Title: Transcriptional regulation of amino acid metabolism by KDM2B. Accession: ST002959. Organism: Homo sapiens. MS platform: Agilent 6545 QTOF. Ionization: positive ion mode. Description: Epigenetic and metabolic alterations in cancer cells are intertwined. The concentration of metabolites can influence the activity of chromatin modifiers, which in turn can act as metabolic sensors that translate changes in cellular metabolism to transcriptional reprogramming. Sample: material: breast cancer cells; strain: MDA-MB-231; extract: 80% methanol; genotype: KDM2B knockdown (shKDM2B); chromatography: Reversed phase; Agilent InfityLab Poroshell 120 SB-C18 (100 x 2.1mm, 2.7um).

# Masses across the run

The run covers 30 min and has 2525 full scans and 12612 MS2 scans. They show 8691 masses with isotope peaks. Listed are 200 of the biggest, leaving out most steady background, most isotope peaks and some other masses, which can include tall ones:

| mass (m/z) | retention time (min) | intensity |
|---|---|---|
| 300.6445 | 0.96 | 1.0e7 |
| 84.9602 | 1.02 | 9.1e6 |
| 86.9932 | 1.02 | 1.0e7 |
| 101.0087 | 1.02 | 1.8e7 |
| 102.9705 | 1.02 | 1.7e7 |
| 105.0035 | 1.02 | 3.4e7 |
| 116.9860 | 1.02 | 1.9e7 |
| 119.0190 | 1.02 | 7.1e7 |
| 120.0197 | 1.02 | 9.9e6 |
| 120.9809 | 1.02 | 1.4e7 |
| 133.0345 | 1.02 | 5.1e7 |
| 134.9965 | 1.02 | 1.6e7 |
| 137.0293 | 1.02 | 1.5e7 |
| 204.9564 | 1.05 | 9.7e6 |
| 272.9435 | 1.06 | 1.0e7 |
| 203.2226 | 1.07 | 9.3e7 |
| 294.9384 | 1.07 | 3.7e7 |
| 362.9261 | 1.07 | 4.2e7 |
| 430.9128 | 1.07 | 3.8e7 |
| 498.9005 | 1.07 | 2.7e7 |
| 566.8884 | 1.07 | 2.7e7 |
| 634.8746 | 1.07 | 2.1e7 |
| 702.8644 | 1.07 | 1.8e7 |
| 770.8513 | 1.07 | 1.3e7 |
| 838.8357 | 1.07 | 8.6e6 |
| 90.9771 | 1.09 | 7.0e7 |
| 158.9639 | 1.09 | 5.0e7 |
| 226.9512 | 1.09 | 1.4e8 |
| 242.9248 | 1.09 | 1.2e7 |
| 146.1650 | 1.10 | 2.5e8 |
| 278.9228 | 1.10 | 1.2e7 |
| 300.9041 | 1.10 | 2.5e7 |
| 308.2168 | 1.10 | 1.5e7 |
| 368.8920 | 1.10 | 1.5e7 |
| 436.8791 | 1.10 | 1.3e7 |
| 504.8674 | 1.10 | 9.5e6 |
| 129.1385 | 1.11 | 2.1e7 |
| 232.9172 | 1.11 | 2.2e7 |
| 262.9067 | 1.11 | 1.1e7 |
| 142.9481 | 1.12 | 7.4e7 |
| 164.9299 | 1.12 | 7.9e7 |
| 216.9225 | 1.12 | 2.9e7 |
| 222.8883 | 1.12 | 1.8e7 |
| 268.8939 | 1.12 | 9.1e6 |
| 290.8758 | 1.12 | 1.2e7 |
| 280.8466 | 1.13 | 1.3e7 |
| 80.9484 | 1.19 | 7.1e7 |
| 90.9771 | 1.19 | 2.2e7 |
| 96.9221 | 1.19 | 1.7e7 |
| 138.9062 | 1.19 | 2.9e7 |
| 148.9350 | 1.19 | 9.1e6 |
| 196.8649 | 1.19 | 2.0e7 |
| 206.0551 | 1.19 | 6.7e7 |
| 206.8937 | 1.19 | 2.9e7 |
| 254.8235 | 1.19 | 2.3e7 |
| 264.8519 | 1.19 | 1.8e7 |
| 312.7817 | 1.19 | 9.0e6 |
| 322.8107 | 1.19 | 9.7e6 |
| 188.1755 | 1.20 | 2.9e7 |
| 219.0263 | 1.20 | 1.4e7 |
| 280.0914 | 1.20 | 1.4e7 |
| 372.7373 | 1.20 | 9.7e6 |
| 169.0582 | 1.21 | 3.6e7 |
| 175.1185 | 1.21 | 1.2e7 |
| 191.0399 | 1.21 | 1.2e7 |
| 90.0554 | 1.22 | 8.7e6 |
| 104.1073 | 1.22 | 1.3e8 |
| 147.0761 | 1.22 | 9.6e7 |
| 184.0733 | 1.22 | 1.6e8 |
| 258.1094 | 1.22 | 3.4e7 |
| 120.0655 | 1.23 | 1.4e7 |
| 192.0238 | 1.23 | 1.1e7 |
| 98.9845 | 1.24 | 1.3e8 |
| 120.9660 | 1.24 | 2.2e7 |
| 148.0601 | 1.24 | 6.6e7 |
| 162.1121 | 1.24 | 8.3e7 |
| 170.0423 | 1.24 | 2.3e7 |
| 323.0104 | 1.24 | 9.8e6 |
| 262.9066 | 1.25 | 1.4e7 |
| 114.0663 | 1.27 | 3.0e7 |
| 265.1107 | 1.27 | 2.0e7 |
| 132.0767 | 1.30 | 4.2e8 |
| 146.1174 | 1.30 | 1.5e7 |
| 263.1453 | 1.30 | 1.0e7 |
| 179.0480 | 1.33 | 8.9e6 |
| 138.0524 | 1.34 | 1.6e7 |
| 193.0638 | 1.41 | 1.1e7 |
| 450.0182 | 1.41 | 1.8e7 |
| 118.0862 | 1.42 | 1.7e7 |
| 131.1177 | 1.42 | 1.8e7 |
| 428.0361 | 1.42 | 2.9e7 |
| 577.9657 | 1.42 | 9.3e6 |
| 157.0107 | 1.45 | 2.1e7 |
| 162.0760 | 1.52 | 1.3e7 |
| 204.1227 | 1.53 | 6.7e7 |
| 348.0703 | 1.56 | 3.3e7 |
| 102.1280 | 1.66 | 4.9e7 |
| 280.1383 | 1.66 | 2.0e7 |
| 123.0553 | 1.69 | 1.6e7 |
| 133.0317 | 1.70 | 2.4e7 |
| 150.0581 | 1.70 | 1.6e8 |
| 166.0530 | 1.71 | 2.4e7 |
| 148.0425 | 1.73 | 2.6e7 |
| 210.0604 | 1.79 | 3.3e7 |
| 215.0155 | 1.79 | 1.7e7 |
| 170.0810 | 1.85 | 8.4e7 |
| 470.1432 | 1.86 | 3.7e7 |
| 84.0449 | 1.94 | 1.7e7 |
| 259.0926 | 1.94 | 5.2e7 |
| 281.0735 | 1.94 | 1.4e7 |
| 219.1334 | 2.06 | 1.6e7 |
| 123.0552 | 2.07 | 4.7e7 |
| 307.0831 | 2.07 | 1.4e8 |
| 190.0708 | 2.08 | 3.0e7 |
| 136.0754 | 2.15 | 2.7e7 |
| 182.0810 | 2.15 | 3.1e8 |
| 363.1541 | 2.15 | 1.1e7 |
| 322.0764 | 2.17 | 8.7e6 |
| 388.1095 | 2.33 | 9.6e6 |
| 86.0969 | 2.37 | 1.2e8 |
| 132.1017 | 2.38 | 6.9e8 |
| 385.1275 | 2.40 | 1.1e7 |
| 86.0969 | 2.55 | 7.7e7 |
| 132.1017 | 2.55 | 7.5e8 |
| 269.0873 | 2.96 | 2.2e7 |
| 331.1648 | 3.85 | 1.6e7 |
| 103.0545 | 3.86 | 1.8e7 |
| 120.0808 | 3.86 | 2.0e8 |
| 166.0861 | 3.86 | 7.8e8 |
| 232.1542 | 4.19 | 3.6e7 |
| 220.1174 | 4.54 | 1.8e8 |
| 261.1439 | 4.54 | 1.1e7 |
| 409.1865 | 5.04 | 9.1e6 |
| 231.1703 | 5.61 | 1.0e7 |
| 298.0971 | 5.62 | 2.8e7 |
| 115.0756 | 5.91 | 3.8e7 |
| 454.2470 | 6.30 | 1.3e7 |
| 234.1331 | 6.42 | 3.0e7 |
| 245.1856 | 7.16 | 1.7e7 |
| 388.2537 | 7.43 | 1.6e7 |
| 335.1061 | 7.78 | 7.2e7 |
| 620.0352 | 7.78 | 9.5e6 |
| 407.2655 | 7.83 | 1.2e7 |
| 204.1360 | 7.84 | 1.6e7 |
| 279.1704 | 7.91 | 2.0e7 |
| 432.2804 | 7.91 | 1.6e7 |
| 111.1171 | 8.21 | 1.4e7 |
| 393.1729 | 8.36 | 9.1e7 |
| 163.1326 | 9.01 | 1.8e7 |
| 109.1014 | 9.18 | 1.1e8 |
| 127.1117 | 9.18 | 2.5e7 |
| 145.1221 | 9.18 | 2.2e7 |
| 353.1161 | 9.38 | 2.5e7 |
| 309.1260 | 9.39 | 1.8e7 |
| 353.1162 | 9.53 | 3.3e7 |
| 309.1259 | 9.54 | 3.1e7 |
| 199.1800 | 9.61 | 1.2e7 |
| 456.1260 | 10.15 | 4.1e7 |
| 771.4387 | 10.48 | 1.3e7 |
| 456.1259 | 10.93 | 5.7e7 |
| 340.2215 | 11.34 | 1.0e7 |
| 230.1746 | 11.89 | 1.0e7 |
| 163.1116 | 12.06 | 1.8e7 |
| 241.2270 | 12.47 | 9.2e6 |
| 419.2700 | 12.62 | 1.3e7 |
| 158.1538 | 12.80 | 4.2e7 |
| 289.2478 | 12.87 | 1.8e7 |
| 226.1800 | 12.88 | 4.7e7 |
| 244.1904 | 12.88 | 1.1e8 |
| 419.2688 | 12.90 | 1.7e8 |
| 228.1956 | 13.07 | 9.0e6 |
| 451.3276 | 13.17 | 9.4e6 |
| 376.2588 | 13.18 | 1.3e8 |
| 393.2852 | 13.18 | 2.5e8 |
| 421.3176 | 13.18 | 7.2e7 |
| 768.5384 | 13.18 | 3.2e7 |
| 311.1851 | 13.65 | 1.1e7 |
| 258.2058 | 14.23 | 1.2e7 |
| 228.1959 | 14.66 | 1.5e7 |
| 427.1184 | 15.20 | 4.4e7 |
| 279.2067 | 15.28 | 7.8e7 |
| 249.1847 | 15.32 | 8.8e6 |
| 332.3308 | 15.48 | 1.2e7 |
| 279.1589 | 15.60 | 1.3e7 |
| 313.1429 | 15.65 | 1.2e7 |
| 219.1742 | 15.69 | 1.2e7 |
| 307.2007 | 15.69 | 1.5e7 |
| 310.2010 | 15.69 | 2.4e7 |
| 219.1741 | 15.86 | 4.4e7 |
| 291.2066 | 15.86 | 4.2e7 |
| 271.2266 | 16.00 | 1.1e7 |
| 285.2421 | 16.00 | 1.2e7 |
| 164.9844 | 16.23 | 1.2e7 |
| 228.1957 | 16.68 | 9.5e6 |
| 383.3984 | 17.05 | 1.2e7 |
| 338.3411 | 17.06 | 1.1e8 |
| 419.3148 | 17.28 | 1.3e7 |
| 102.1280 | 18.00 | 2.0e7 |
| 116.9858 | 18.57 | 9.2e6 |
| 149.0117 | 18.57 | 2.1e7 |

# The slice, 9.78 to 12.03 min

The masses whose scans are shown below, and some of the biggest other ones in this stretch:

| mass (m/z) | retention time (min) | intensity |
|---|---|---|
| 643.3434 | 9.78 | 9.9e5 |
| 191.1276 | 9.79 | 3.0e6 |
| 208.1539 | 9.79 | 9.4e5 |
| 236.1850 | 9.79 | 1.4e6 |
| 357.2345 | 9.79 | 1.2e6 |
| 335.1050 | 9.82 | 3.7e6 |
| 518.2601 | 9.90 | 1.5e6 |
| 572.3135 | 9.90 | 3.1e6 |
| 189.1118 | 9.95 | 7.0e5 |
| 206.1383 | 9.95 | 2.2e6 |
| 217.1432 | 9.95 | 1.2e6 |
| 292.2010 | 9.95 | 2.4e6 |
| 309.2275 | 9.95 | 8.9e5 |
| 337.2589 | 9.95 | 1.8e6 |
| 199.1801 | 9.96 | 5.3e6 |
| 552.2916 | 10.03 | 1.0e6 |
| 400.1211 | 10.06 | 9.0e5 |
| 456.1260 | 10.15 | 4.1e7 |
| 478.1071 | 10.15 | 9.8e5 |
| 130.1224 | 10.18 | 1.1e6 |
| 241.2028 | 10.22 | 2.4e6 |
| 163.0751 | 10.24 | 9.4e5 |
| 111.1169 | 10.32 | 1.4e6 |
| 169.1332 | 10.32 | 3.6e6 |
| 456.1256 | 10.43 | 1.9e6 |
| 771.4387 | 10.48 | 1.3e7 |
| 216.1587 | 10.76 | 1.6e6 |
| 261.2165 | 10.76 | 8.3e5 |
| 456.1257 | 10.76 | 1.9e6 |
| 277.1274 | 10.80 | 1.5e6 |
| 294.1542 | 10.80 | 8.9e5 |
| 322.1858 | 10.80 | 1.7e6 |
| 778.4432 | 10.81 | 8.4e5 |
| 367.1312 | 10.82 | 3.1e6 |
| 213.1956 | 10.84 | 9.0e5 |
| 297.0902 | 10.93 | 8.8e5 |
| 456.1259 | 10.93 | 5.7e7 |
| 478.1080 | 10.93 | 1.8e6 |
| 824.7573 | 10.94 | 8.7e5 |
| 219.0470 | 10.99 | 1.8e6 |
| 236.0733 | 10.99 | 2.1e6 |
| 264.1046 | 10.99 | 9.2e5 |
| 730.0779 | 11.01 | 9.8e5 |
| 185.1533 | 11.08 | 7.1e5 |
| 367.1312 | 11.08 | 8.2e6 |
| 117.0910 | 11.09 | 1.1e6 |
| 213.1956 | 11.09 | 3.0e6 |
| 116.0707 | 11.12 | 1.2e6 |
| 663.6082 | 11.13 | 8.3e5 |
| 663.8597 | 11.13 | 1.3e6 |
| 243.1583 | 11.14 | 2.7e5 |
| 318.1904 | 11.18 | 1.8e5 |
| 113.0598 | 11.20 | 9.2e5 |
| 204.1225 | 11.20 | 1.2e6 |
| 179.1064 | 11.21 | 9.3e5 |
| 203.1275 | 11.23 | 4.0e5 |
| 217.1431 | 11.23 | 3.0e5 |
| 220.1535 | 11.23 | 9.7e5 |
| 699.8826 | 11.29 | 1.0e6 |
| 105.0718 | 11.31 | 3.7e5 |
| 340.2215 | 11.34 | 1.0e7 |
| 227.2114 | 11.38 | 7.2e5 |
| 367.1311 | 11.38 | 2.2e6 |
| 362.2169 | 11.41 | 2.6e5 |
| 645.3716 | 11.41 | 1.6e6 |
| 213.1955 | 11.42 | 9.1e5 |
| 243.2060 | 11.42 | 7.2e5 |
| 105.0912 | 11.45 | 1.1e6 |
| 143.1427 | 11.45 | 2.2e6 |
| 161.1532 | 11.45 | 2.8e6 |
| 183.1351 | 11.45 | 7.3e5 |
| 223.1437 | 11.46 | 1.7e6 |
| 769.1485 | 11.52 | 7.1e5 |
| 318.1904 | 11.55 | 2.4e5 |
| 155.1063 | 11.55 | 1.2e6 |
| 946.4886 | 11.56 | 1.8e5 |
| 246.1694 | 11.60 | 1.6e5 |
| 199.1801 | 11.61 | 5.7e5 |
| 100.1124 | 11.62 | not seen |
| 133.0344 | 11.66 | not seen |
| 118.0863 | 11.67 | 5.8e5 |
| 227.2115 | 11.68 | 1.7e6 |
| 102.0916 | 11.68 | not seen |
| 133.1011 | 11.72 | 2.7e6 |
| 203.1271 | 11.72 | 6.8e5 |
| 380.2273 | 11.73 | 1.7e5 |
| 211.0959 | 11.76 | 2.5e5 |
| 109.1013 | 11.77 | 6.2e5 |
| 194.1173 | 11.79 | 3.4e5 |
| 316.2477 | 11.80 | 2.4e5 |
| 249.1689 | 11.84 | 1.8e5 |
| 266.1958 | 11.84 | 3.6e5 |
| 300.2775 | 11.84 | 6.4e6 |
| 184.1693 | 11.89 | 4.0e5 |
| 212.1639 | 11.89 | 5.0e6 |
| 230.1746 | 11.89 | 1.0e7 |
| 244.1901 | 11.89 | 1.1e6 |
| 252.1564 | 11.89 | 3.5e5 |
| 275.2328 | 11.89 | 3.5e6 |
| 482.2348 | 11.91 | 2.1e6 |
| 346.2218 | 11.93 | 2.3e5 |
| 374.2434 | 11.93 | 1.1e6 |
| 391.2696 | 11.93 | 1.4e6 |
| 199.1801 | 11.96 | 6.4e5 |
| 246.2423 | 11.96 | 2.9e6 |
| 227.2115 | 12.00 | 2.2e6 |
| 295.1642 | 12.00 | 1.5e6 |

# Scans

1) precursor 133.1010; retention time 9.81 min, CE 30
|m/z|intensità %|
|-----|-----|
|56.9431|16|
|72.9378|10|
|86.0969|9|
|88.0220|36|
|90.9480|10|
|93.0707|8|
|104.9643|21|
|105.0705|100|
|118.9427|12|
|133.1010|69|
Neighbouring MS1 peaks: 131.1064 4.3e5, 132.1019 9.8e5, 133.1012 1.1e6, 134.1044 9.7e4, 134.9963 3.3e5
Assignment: Composition C10H13+; not identified further.
Peaks:
- 133.1010 C10H13+ precursor
- 105.0705 C8H9+ (C2H4 lost)
- 93.0707 C7H9+ (C3H4 lost)

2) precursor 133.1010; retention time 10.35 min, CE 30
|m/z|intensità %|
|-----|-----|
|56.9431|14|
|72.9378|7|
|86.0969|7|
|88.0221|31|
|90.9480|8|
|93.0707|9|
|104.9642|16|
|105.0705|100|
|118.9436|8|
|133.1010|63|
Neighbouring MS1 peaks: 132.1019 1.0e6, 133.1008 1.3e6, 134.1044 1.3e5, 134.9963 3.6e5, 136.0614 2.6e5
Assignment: Composition C10H13+; not identified further.
Peaks:
- 133.1010 C10H13+ precursor
- 105.0705 C8H9+ (C2H4 lost)
- 93.0707 C7H9+ (C3H4 lost)

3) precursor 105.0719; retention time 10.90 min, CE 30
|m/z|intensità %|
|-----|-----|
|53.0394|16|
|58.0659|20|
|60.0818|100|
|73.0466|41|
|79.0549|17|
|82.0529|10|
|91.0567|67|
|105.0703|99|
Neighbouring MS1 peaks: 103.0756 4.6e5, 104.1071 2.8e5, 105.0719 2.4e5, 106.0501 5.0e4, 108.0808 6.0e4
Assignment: Neutral losses: CH4O to 73.0466. By mass alone: 79.0549 C6H7+. Formula: undetermined. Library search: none.

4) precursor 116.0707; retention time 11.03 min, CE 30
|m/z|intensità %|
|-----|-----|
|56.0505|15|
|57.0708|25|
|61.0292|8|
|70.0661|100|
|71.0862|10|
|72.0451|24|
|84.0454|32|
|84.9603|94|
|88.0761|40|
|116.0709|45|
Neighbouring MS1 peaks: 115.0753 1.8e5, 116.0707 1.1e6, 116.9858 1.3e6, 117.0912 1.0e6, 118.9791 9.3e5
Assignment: Likely formula C5H9NO2 ([M+H]+, ion C5H10NO2+).
Peaks:
- 116.0709 C5H10NO2+ precursor
- 88.0761 C4H10NO+ (CO lost)
- 84.0454 C4H6NO+ (CH4O lost)
- 72.0451 C3H6NO+ (C2H4O lost)
- 70.0661 C4H8N+ (CH2O2 lost)
- 61.0292 C2H5O2+ (C3H5N lost)
- 57.0708 C4H9+ (CHNO2 lost)
- 56.0505 C3H6N+ (C2H4O2 lost)

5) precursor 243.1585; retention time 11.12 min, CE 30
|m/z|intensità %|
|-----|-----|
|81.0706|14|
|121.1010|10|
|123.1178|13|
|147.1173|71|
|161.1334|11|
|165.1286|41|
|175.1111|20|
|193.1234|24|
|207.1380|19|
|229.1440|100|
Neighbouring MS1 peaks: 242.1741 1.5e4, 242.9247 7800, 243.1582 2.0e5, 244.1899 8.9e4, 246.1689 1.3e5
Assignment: A weak lead: FA 12:2;O2 methyl ester, C13H22O4, [M+H]+.
Peaks:
- 229.1440 C12H21O4+ (CH2 lost)
- 207.1380 C13H19O2+ (2 H2O lost)
- 193.1234 C12H17O2+
- 165.1286 C11H17O+ (C2H6O3 lost)
- 161.1334 C12H17+
- 147.1173 C11H15+
- 123.1178 C9H15+
- 121.1010 C9H13+
- 81.0706 C6H9+

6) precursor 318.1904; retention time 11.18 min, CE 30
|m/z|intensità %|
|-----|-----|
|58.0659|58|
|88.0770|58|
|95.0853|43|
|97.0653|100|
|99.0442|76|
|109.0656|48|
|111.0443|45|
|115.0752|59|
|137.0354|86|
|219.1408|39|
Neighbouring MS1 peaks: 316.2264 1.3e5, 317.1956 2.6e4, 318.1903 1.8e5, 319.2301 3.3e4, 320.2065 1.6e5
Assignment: Best ion formula, uncertain: C15H28NO6+.
Peaks:
- 115.0752 C6H11O2+
- 111.0443 C6H7O2+
- 109.0656 C7H9O+
- 99.0442 C5H7O2+
- 97.0653 C6H9O+
- 95.0853 C7H11+
- 88.0770 C4H10NO+
- 58.0659 C3H8N+

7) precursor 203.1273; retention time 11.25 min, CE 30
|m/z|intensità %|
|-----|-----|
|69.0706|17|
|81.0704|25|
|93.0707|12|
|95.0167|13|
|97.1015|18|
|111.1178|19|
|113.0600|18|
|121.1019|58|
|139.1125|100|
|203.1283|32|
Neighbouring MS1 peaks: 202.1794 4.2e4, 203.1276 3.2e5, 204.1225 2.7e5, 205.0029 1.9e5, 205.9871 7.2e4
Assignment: Likely formula C10H18O4 ([M+H]+, ion C10H19O4+).
Ranked candidates for C10H18O4 [M+H]+:
- Sebacic acid, O=C(O)CCCCCCCCC(=O)O: 0.11
- none of these: 0.89
Peaks:
- 203.1283 C10H19O4+ precursor
- 139.1125 C9H15O+ (CH2O2 + H2O lost)
- 121.1019 C9H13+
- 113.0600 C6H9O2+ (C4H10O2 lost)
- 111.1178 C8H15+ (C2H4O4 lost)
- 97.1015 C7H13+
- 93.0707 C7H9+
- 81.0704 C6H9+
- 69.0706 C5H9+

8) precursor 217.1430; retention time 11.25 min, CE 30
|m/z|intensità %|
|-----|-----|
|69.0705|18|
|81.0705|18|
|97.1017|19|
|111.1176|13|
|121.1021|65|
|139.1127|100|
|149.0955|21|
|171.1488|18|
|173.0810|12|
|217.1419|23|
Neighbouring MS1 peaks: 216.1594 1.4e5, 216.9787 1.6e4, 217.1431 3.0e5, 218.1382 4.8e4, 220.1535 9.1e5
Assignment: Tentative: 10-Methoxy-10-oxodecanoic acid (C11H20O4, [M+H]+), C(CCCCC(=O)O)CCCC(=O)OC, or a close isomer. Lipid shorthand: FA 10:1;O2 methyl ester.
Peaks:
- 217.1419 C11H21O4+ precursor
- 139.1127 C9H15O+ (C2H6O3 lost)
- 121.1021 C9H13+
- 111.1176 C8H15+
- 97.1017 C7H13+
- 81.0705 C6H9+
- 69.0705 C5H9+

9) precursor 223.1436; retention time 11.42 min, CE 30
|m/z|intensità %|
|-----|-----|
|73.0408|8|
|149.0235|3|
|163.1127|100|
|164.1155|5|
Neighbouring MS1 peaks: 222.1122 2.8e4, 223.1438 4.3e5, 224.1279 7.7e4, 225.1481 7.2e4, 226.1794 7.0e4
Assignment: Composition C12H19N2O2+; not identified further.
Peaks:
- 163.1127 C11H15O+ (CH4N2O lost)
- 73.0408 C2H5N2O+

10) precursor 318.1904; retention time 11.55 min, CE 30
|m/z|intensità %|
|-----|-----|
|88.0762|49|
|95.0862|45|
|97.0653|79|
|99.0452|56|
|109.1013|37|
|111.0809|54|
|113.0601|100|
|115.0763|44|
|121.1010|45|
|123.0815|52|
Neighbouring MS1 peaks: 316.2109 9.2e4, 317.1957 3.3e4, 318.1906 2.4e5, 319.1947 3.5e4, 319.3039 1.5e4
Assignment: Composition C15H28NO6+; not identified further.
Peaks:
- 123.0815 C8H11O+
- 121.1010 C9H13+
- 115.0763 C6H11O2+
- 113.0601 C6H9O2+
- 111.0809 C7H11O+
- 109.1013 C8H13+
- 99.0452 C5H7O2+
- 97.0653 C6H9O+
- 95.0862 C7H11+
- 88.0762 C4H10NO+

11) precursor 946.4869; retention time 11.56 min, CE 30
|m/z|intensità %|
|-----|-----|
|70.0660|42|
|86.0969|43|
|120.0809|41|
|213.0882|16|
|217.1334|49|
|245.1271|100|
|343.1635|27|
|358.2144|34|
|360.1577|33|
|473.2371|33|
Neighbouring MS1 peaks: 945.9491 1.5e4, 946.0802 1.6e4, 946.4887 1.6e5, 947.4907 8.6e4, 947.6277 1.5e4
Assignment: By mass alone: 120.0809 C8H10N+, 86.0969 C5H12N+. Often a marker: 120.0809 (phenylalanine immonium), 86.0969 (leucine or isoleucine immonium); isomers are possible. Formula: undetermined. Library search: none.

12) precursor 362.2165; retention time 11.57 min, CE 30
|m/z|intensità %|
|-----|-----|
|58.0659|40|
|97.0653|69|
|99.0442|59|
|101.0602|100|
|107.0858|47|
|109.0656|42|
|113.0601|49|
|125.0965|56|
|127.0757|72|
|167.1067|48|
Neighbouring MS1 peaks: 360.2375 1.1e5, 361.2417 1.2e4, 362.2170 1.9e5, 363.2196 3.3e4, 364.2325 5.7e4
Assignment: Composition C17H32NO7+; not identified further.
Peaks:
- 167.1067 C10H15O2+
- 127.0757 C7H11O2+
- 125.0965 C8H13O+
- 113.0601 C6H9O2+
- 109.0656 C7H9O+
- 107.0858 C8H11+
- 101.0602 C5H9O2+
- 99.0442 C5H7O2+
- 97.0653 C6H9O+

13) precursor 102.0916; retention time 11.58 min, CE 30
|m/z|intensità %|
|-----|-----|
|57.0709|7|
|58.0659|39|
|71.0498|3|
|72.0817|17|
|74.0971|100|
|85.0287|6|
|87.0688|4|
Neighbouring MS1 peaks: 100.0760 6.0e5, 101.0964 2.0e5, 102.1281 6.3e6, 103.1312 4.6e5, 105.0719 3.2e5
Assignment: Composition C5H12NO+; not identified further.
Peaks:
- 74.0971 C4H12N+ (CO lost)
- 72.0817 C4H10N+ (CH2O lost)
- 58.0659 C3H8N+ (C2H4O lost)
- 57.0709 C4H9+ (CH3NO lost)

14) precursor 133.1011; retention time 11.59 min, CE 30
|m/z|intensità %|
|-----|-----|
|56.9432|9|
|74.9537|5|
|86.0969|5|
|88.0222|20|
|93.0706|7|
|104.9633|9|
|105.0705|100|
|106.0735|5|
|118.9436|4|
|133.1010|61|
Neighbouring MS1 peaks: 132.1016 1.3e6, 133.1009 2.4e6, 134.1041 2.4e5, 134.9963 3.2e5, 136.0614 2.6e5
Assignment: Composition C10H13+; not identified further.
Peaks:
- 133.1010 C10H13+ precursor
- 105.0705 C8H9+ (C2H4 lost)
- 93.0706 C7H9+ (C3H4 lost)

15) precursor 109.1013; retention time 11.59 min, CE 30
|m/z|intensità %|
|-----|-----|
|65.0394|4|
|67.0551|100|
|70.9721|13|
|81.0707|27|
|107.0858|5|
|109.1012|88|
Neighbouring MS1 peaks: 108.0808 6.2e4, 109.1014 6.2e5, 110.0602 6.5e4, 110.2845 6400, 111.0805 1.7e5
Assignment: Composition C8H13+; not identified further.
Peaks:
- 109.1012 C8H13+ precursor
- 81.0707 C6H9+ (C2H4 lost)
- 67.0551 C5H7+ (C3H6 lost)
- 65.0394 C5H5+ (C3H8 lost)

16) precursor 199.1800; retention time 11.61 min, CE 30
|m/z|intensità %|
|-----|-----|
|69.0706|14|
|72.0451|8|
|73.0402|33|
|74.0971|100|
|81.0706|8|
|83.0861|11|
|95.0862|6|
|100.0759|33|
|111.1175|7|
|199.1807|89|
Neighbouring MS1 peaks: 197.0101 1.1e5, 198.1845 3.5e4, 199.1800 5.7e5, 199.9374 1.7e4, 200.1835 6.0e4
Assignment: Likely formula C11H22N2O ([M+H]+, ion C11H23N2O+).
Ranked candidates for C11H22N2O [M+H]+:
- 3-cyclohexyl-1,1-diethylurea, CCN(CC)C(=O)NC1CCCCC1: 0.10
- none of these: 0.90
Peaks:
- 199.1807 C11H23N2O+ precursor
- 111.1175 C8H15+ (C3H8N2O lost)
- 100.0759 C5H10NO+ (C6H13N lost)
- 95.0862 C7H11+
- 83.0861 C6H11+
- 81.0706 C6H9+
- 74.0971 C4H12N+
- 73.0402 C2H5N2O+
- 72.0451 C3H6NO+
- 69.0706 C5H9+

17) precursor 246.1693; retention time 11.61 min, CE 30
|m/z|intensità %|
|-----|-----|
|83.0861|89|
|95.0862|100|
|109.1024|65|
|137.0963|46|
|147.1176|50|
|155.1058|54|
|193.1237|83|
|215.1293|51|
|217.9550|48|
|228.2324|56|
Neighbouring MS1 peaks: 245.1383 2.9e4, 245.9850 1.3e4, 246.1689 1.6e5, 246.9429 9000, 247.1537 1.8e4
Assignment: Composition C12H24NO4+; not identified further.
Peaks:
- 215.1293 C11H19O4+ (CH5N lost)
- 193.1237 C12H17O2+ (2 H2O + NH3 lost)
- 147.1176 C11H15+
- 137.0963 C9H13O+
- 109.1024 C8H13+
- 95.0862 C7H11+
- 83.0861 C6H11+

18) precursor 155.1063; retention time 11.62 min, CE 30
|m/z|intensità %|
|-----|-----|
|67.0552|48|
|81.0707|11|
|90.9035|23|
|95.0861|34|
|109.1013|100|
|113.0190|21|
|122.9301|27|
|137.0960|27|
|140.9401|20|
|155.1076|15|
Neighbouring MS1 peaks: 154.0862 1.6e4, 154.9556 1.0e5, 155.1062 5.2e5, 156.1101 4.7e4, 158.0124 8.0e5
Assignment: Likely formula C9H14O2 ([M+H]+, ion C9H15O2+).
Peaks:
- 155.1076 C9H15O2+ precursor
- 137.0960 C9H13O+ (H2O lost)
- 109.1013 C8H13+ (CH2O2 lost)
- 95.0861 C7H11+ (C2H4O2 lost)
- 81.0707 C6H9+ (C3H6O2 lost)
- 67.0552 C5H7+ (C4H8O2 lost)

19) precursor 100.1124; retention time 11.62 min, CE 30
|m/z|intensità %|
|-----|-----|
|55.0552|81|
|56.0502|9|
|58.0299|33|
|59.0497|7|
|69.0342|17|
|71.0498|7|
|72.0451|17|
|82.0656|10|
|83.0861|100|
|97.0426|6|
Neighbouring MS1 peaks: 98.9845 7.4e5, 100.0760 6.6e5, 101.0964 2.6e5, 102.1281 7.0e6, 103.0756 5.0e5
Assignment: Composition C6H14N+; not identified further.
Peaks:
- 83.0861 C6H11+ (NH3 lost)
- 56.0502 C3H6N+ (C3H8 lost)
- 55.0552 C4H7+ (C2H7N lost)

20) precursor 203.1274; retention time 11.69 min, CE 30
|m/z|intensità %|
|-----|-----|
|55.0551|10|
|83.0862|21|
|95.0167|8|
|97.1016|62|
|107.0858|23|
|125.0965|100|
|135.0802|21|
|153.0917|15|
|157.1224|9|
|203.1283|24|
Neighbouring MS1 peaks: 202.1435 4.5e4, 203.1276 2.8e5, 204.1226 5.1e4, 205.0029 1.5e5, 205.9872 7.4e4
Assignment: Composition C10H19O4+; not identified further. Possibly formed in the source.
Peaks:
- 203.1283 C10H19O4+ precursor
- 157.1224 C9H17O2+ (CH2O2 lost)
- 153.0917 C9H13O2+
- 135.0802 C9H11O+
- 125.0965 C8H13O+ (C2H6O3 lost)
- 107.0858 C8H11+
- 97.1016 C7H13+
- 83.0862 C6H11+
- 55.0551 C4H7+

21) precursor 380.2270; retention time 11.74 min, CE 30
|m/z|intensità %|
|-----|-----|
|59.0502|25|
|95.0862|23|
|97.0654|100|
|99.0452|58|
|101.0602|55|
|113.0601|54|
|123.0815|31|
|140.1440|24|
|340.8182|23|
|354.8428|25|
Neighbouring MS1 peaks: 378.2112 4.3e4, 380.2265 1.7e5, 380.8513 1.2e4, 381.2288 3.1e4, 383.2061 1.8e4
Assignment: Composition C17H34NO8+; not identified further.
Peaks:
- 123.0815 C8H11O+
- 113.0601 C6H9O2+
- 101.0602 C5H9O2+
- 99.0452 C5H7O2+
- 97.0654 C6H9O+
- 95.0862 C7H11+
- 59.0502 C3H7O+

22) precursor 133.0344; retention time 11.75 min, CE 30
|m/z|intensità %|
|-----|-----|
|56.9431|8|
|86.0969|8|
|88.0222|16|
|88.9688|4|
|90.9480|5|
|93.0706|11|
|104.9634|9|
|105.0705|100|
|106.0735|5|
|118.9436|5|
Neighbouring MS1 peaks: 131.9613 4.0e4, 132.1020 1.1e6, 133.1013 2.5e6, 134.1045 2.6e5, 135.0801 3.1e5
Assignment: Formula: undetermined. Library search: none.

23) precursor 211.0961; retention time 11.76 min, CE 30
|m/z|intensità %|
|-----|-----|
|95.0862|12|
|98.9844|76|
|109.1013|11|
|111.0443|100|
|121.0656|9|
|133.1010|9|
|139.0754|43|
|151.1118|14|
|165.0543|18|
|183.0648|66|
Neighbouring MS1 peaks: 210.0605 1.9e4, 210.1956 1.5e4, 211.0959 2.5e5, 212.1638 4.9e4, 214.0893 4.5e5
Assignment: Likely formula C11H14O4 ([M+H]+, ion C11H15O4+). Likely class: Benzene and substituted derivatives.
Peaks:
- 165.0543 C9H9O3+ (C2H6O lost)
- 139.0754 C8H11O2+ (C3H4O2 lost)
- 133.1010 C10H13+ (CH2O4 lost)
- 121.0656 C8H9O+ (C3H6O3 lost)
- 111.0443 C6H7O2+
- 109.1013 C8H13+
- 95.0862 C7H11+

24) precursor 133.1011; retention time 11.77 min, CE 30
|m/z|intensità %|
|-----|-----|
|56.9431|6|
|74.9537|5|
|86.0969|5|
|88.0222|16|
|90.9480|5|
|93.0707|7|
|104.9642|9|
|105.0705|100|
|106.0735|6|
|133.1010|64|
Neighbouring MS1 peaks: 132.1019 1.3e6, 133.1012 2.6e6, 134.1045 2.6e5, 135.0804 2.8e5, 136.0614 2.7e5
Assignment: Composition C10H13+; not identified further.
Peaks:
- 133.1010 C10H13+ precursor
- 105.0705 C8H9+ (C2H4 lost)
- 93.0707 C7H9+ (C3H4 lost)

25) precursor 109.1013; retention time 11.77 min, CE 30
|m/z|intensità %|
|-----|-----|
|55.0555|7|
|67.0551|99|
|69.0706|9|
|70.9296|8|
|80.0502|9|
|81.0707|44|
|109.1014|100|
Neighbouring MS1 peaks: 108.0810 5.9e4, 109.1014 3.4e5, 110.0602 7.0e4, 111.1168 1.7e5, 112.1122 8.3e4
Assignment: Composition C8H13+; not identified further.
Peaks:
- 109.1014 C8H13+ precursor
- 81.0707 C6H9+ (C2H4 lost)
- 69.0706 C5H9+ (C3H4 lost)
- 67.0551 C5H7+ (C3H6 lost)

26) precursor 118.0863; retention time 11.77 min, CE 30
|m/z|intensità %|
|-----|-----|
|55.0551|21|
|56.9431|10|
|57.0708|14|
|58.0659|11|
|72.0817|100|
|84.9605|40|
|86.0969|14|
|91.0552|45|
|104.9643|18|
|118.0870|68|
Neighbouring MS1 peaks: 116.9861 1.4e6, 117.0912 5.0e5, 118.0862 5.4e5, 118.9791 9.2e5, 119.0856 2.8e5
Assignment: Composition C5H12NO2+; not identified further.
Peaks:
- 118.0870 C5H12NO2+ precursor
- 72.0817 C4H10N+ (CH2O2 lost)
- 58.0659 C3H8N+ (C2H4O2 lost)
- 57.0708 C4H9+ (CH3NO2 lost)
- 55.0551 C4H7+ (CH5NO2 lost)

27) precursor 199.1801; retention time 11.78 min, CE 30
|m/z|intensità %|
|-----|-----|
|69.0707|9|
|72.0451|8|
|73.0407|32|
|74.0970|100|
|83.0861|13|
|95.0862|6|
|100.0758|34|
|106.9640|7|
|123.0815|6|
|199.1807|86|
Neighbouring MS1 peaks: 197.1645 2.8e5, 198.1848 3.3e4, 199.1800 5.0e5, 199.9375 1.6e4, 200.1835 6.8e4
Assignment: Likely formula C11H22N2O ([M+H]+, ion C11H23N2O+).
Ranked candidates for C11H22N2O [M+H]+:
- 3-cyclohexyl-1,1-diethylurea, CCN(CC)C(=O)NC1CCCCC1: 0.10
- none of these: 0.90
Peaks:
- 199.1807 C11H23N2O+ precursor
- 100.0758 C5H10NO+ (C6H13N lost)
- 95.0862 C7H11+
- 83.0861 C6H11+
- 74.0970 C4H12N+
- 73.0407 C2H5N2O+
- 72.0451 C3H6NO+
- 69.0707 C5H9+

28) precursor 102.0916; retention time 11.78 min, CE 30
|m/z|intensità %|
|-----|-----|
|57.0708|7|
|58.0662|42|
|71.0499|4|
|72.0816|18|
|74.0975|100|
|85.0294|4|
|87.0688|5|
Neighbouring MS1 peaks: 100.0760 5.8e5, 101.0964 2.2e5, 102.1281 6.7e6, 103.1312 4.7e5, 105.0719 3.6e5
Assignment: Neutral losses: CO to 74.0975, CH2O to 72.0816. By mass alone: 72.0816 C4H10N+. Formula: undetermined. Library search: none.

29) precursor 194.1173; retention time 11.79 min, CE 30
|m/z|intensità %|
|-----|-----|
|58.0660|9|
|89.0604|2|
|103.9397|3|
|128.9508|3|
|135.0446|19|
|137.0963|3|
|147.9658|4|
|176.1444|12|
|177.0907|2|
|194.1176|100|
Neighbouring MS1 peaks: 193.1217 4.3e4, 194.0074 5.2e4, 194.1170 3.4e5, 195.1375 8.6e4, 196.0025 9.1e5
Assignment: Composition C11H16NO2+; not identified further.
Ranked candidates for C11H15NO2 [M+H]+:
- 1,3-Benzodioxolylbutanamine, CCC(N)Cc1ccc2c(c1)OCO2: 0.07
- CC(N)CCc1ccc2cc1OCO2: 0.06
- none of these: 0.87
Peaks:
- 194.1176 C11H16NO2+ precursor
- 177.0907 C11H13O2+ (NH3 lost)
- 137.0963 C9H13O+ (C2H3NO lost)
- 135.0446 C8H7O2+ (C3H9N lost)
- 58.0660 C3H8N+

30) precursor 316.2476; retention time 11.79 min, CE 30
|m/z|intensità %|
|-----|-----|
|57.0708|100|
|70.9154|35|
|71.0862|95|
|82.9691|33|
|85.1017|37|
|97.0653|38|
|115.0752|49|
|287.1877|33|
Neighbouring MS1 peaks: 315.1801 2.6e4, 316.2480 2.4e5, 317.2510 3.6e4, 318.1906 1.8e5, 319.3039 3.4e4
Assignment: Composition C17H34NO4+; not identified further.
Peaks:
- 115.0752 C6H11O2+
- 97.0653 C6H9O+
- 85.1017 C6H13+
- 71.0862 C5H11+
- 57.0708 C4H9+

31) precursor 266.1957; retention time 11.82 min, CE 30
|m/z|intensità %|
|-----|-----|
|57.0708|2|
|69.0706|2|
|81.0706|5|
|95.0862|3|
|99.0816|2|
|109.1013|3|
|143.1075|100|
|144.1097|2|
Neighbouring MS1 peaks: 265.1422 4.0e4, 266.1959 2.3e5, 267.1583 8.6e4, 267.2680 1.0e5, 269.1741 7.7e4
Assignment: Likely formula C12H24O5 ([M+NH4]+, ion C12H28NO5+).
Ranked candidates for C12H24O5 [M+NH4]+:
- 2-[2-(2-hydroxyethoxy)ethoxy]ethyl hexanoate, CCCCCC(=O)OCCOCCOCCO: 0.45
- none of these: 0.55
Peaks:
- 143.1075 C8H15O2+
- 81.0706 C6H9+

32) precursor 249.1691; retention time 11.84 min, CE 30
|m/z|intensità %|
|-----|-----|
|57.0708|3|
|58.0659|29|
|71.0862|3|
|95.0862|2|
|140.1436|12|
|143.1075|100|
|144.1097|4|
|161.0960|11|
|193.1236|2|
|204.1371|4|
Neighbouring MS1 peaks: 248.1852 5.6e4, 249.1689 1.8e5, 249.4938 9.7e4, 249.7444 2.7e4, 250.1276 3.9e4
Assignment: Appears at about the same time as scan 31, and together they fit one molecule, C12H24O5, as [M+NH4]+ there and [M+H]+ here. Likely 2-[2-(2-hydroxyethoxy)ethoxy]ethyl hexanoate, CCCCCC(=O)OCCOCCOCCO (C12H24O5, [M+H]+).
Ranked candidates for C12H24O5 [M+H]+:
- 2-[2-(2-hydroxyethoxy)ethoxy]ethyl hexanoate, CCCCCC(=O)OCCOCCOCCO: 0.71
- none of these: 0.29
Peaks:
- 161.0960 C11H13O+
- 143.1075 C8H15O2+

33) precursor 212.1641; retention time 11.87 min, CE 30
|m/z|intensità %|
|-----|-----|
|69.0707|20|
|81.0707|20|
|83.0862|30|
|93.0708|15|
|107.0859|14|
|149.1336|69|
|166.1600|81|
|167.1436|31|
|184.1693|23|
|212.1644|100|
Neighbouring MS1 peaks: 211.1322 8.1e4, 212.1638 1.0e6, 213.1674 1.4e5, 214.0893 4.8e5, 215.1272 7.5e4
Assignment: Composition C12H22NO2+; not identified further.
Ranked candidates:
- azacyclotridecane-2,13-dione, O=C1CCCCCCCCCCC(=O)N1 as [M+H]+: 0.16
- 12-amino-12-oxododecanoic acid, NC(=O)CCCCCCCCCCC(=O)O as [M+H-H2O]+ (in silico): 0.09
- none of these: 0.75
Peaks:
- 212.1644 C12H22NO2+ precursor
- 167.1436 C11H19O+ (CH3NO lost)
- 166.1600 C11H20N+ (CH2O2 lost)
- 149.1336 C11H17+ (CH5NO2 lost)
- 107.0859 C8H11+
- 93.0708 C7H9+
- 83.0862 C6H11+
- 81.0707 C6H9+
- 69.0707 C5H9+

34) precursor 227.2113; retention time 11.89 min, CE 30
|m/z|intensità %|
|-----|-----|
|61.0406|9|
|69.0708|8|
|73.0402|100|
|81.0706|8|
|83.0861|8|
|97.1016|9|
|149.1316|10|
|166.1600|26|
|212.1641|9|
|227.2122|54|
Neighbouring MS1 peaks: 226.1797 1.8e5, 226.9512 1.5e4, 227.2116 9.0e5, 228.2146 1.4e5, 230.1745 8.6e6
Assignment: Best ion formula, uncertain: C13H27N2O+.
Peaks:
- 227.2122 C13H27N2O+ precursor
- 166.1600 C11H20N+ (C2H7NO lost)
- 97.1016 C7H13+
- 83.0861 C6H11+
- 81.0706 C6H9+
- 73.0402 C2H5N2O+
- 69.0708 C5H9+

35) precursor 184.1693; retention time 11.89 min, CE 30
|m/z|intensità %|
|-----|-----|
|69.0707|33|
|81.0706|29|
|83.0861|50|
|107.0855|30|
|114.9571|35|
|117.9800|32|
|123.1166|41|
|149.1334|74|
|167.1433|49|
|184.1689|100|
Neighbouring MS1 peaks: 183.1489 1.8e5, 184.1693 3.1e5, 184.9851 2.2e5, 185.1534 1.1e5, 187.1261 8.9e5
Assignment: Composition C11H22NO+; not identified further.
Peaks:
- 184.1689 C11H22NO+ precursor
- 167.1433 C11H19O+ (NH3 lost)
- 149.1334 C11H17+ (H2O + NH3 lost)
- 123.1166 C9H15+ (C2H7NO lost)
- 107.0855 C8H11+
- 83.0861 C6H11+
- 81.0706 C6H9+
- 69.0707 C5H9+

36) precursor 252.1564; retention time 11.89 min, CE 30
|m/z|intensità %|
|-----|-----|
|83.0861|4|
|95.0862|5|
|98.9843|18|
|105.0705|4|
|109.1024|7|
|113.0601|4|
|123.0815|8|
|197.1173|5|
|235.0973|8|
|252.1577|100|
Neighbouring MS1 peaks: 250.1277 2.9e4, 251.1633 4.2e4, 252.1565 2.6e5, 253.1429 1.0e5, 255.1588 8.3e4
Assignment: Composition C12H23NNaO3+; not identified further. This ion alone may not settle the call.
Peaks:
- 252.1577 C12H23NNaO3+ precursor
- 197.1173 C11H17O3+
- 123.0815 C8H11O+
- 113.0601 C6H9O2+
- 109.1024 C8H13+
- 105.0705 C8H9+
- 95.0862 C7H11+
- 83.0861 C6H11+

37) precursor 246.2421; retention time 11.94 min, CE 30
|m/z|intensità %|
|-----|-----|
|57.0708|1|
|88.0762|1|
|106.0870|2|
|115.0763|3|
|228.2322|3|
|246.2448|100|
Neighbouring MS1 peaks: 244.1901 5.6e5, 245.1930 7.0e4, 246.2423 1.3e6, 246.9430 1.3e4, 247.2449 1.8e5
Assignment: Composition C14H32NO2+; not identified further.
Peaks:
- 246.2448 C14H32NO2+ precursor
- 228.2322 C14H30NO+ (H2O lost)
- 115.0763 C6H11O2+
- 57.0708 C4H9+

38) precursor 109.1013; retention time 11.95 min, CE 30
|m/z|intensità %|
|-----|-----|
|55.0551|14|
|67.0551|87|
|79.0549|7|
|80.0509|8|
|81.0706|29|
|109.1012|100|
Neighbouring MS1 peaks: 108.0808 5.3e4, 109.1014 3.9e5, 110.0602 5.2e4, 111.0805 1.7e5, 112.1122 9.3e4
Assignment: Composition C8H13+; not identified further.
Peaks:
- 109.1012 C8H13+ precursor
- 81.0706 C6H9+ (C2H4 lost)
- 79.0549 C6H7+ (C2H6 lost)
- 67.0551 C5H7+ (C3H6 lost)
- 55.0551 C4H7+ (C4H6 lost)

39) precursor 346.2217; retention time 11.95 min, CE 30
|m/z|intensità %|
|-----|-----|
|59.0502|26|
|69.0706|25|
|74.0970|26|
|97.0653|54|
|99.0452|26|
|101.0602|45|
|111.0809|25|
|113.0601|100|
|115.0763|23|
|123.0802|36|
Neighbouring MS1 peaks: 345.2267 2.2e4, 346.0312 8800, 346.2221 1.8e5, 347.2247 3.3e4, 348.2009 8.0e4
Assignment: Composition C17H32NO6+; not identified further.
Peaks:
- 123.0802 C8H11O+
- 115.0763 C6H11O2+
- 113.0601 C6H9O2+
- 111.0809 C7H11O+
- 101.0602 C5H9O2+
- 99.0452 C5H7O2+
- 97.0653 C6H9O+
- 69.0706 C5H9+
- 59.0502 C3H7O+

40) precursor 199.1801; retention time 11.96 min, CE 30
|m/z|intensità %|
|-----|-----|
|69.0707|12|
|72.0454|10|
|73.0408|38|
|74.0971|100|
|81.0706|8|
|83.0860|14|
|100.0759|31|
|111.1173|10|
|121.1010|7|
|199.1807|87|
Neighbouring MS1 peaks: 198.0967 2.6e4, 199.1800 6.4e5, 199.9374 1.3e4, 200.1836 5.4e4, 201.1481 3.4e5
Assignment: Likely formula C11H22N2O ([M+H]+, ion C11H23N2O+).
Ranked candidates for C11H22N2O [M+H]+:
- 3-cyclohexyl-1,1-diethylurea, CCN(CC)C(=O)NC1CCCCC1: 0.10
- none of these: 0.90
Peaks:
- 199.1807 C11H23N2O+ precursor
- 121.1010 C9H13+
- 111.1173 C8H15+ (C3H8N2O lost)
- 100.0759 C5H10NO+ (C6H13N lost)
- 83.0860 C6H11+
- 81.0706 C6H9+
- 74.0971 C4H12N+
- 73.0408 C2H5N2O+
- 72.0454 C3H6NO+
- 69.0707 C5H9+

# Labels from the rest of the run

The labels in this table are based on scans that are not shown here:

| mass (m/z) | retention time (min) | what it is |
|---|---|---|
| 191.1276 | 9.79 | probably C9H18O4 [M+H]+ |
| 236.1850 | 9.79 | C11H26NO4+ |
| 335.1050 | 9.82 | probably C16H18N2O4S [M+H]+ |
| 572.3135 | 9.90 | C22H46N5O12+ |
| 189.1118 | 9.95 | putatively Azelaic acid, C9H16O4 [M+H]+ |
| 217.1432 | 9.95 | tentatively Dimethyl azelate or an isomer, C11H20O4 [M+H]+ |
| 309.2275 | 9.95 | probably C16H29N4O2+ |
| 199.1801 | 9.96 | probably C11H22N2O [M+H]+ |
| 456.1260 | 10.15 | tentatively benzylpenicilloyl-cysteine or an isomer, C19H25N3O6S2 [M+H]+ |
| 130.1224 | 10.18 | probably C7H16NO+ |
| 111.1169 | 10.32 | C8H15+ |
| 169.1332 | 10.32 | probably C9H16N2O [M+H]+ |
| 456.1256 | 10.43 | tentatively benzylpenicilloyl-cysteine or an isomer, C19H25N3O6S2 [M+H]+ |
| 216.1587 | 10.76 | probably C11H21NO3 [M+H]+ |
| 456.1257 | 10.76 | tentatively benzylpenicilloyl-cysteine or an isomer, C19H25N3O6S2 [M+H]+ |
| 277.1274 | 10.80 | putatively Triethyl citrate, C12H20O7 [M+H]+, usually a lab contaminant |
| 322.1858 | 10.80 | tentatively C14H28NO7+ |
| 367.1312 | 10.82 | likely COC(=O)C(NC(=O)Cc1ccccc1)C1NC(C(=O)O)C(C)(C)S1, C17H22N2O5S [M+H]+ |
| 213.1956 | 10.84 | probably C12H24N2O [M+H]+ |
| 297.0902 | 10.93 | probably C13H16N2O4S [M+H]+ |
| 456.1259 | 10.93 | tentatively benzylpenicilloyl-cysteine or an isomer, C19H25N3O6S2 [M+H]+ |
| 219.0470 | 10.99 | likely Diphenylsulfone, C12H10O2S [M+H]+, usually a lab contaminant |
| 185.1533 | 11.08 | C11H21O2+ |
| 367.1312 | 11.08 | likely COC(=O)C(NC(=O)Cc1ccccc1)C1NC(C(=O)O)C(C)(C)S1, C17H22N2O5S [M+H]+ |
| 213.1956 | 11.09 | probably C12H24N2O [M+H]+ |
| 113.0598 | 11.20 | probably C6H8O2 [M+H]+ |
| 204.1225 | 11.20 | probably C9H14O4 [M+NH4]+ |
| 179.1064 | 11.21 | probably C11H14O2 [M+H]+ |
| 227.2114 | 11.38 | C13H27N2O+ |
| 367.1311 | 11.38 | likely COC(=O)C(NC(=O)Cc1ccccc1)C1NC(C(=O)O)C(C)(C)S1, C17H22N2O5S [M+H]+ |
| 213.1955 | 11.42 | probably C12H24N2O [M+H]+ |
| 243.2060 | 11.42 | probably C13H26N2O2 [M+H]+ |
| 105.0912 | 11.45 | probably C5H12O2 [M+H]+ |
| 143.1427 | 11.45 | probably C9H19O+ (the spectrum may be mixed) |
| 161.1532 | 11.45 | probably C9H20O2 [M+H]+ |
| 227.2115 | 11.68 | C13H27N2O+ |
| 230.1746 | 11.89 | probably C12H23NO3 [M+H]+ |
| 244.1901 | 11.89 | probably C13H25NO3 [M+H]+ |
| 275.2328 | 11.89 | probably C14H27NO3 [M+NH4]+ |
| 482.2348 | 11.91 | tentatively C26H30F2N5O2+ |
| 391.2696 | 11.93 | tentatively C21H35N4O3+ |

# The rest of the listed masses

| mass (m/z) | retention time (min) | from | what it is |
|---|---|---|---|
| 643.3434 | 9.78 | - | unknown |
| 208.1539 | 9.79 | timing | probably [M+NH4]+ of the molecule that gives 191.1276 (C9H18O4) |
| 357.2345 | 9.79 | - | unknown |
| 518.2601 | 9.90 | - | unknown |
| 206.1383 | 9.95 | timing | probably [M+NH4]+ of the molecule that gives 189.1118 (putatively Azelaic acid) |
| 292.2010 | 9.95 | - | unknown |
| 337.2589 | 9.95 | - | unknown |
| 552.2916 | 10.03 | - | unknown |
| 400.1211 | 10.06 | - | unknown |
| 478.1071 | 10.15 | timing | probably [M+Na]+ of the molecule that gives 456.1260 (tentatively benzylpenicilloyl-cysteine or an isomer) |
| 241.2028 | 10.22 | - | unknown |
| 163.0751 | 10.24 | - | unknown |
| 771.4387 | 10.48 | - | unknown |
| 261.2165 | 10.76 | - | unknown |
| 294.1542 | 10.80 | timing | probably [M+NH4]+ of the molecule that gives 277.1274 (putatively Triethyl citrate), usually a lab contaminant |
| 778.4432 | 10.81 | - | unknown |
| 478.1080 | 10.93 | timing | probably [M+Na]+ of the molecule that gives 456.1259 (tentatively benzylpenicilloyl-cysteine or an isomer) |
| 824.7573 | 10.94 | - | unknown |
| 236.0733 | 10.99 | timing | probably [M+NH4]+ of the molecule that gives 219.0470 (likely Diphenylsulfone), usually a lab contaminant |
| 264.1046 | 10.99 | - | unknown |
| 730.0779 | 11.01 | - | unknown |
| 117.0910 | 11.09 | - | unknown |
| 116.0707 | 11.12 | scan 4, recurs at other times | probably C5H9NO2 [M+H]+ (perhaps background, or a peak's tail) |
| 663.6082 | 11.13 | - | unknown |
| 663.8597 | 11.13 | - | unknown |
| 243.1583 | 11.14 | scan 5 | tentatively FA 12:2;O2 methyl ester, C13H22O4 [M+H]+ |
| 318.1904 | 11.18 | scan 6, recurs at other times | tentatively C15H28NO6+ (perhaps background, or a peak's tail) |
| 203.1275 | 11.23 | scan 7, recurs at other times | probably C10H18O4 [M+H]+ (perhaps background, or a peak's tail) |
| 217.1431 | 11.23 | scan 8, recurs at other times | tentatively 10-Methoxy-10-oxodecanoic acid or an isomer, C11H20O4 [M+H]+, usually a lab contaminant (perhaps background, or a peak's tail) |
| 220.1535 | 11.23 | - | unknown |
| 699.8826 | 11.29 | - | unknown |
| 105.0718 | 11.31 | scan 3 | unknown |
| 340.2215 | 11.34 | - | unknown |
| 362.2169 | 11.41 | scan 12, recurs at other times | C17H32NO7+ (perhaps background, or a peak's tail) |
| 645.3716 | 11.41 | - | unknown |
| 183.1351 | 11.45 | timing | probably [M+Na]+ of the molecule that gives 161.1532 (C9H20O2) |
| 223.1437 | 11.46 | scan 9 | C12H19N2O2+ |
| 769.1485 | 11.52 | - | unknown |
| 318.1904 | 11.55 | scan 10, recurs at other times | C15H28NO6+ (perhaps background, or a peak's tail) |
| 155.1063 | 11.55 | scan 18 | probably C9H14O2 [M+H]+ |
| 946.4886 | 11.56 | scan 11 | unknown |
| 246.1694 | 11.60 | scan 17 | C12H24NO4+ |
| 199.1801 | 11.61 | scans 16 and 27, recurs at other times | probably C11H22N2O [M+H]+ (perhaps background, or a peak's tail) |
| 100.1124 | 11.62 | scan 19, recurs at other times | C6H14N+ (not in the survey scan, so doubtful) (perhaps background, or a peak's tail) |
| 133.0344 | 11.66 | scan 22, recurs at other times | unknown (perhaps background, or a peak's tail) |
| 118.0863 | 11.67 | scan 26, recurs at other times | C5H12NO2+ (perhaps background, or a peak's tail) |
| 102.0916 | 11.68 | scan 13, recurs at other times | C5H12NO+ (not in the survey scan, so doubtful) (perhaps background, or a peak's tail) |
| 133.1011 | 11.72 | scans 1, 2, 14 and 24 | C10H13+ |
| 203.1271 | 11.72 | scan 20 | C10H19O4+ |
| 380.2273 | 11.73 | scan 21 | C17H34NO8+ |
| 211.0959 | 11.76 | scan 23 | probably C11H14O4 [M+H]+ |
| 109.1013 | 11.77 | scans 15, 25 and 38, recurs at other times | C8H13+ (perhaps background, or a peak's tail) |
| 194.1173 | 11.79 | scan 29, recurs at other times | C11H16NO2+ (perhaps background, or a peak's tail) |
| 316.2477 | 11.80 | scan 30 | C17H34NO4+ |
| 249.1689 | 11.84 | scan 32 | likely 2-[2-(2-hydroxyethoxy)ethoxy]ethyl hexanoate, C12H24O5 [M+H]+, usually a lab contaminant |
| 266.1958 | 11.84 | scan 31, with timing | probably [M+NH4]+ of the molecule that gives 249.1689 (likely 2-[2-(2-hydroxyethoxy)ethoxy]ethyl hexanoate), usually a lab contaminant |
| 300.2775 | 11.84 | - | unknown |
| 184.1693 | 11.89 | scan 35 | C11H22NO+ |
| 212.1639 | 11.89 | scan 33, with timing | probably [M+H-H2O]+ of the molecule that gives 230.1746 (C12H23NO3) |
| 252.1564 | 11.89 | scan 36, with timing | probably [M+Na]+ of the molecule that gives 230.1746 (C12H23NO3) |
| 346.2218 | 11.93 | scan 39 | C17H32NO6+ |
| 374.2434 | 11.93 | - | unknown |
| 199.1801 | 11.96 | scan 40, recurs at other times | probably C11H22N2O [M+H]+ (perhaps background, or a peak's tail) |
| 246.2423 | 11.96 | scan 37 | C14H32NO2+ |
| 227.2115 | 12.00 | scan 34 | tentatively C13H27N2O+ |
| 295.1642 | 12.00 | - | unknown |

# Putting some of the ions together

- At 9.79 min, 2 masses probably come from one molecule, C9H18O4: 191.1276 [M+H]+ and 208.1539 [M+NH4]+.
- At 9.95 min, 2 masses probably come from one molecule, putatively Azelaic acid (C9H16O4): 189.1118 [M+H]+ and 206.1383 [M+NH4]+.
- At 10.15 min, 2 masses probably come from one molecule, tentatively benzylpenicilloyl-cysteine or an isomer (C19H25N3O6S2): 456.1260 [M+H]+ and 478.1071 [M+Na]+.
- At 10.80 min, 2 masses probably come from one molecule, putatively Triethyl citrate (C12H20O7), usually a lab contaminant: 277.1274 [M+H]+ and 294.1542 [M+NH4]+.
- At 10.93 min, 2 masses probably come from one molecule, tentatively benzylpenicilloyl-cysteine or an isomer (C19H25N3O6S2): 456.1259 [M+H]+ and 478.1080 [M+Na]+.
- At 10.99 min, 2 masses probably come from one molecule, likely Diphenylsulfone (C12H10O2S), usually a lab contaminant: 219.0470 [M+H]+ and 236.0733 [M+NH4]+.
- At 11.45 min, 2 masses probably come from one molecule, C9H20O2: 161.1532 [M+H]+ and 183.1351 [M+Na]+.
- At 11.84 min, 2 masses probably come from one molecule, likely 2-[2-(2-hydroxyethoxy)ethoxy]ethyl hexanoate (C12H24O5), usually a lab contaminant: 249.1689 [M+H]+ and 266.1958 [M+NH4]+.
- At 11.89 min, 3 masses probably come from one molecule, C12H23NO3: 230.1746 [M+H]+, 252.1564 [M+Na]+ and 212.1639 [M+H-H2O]+.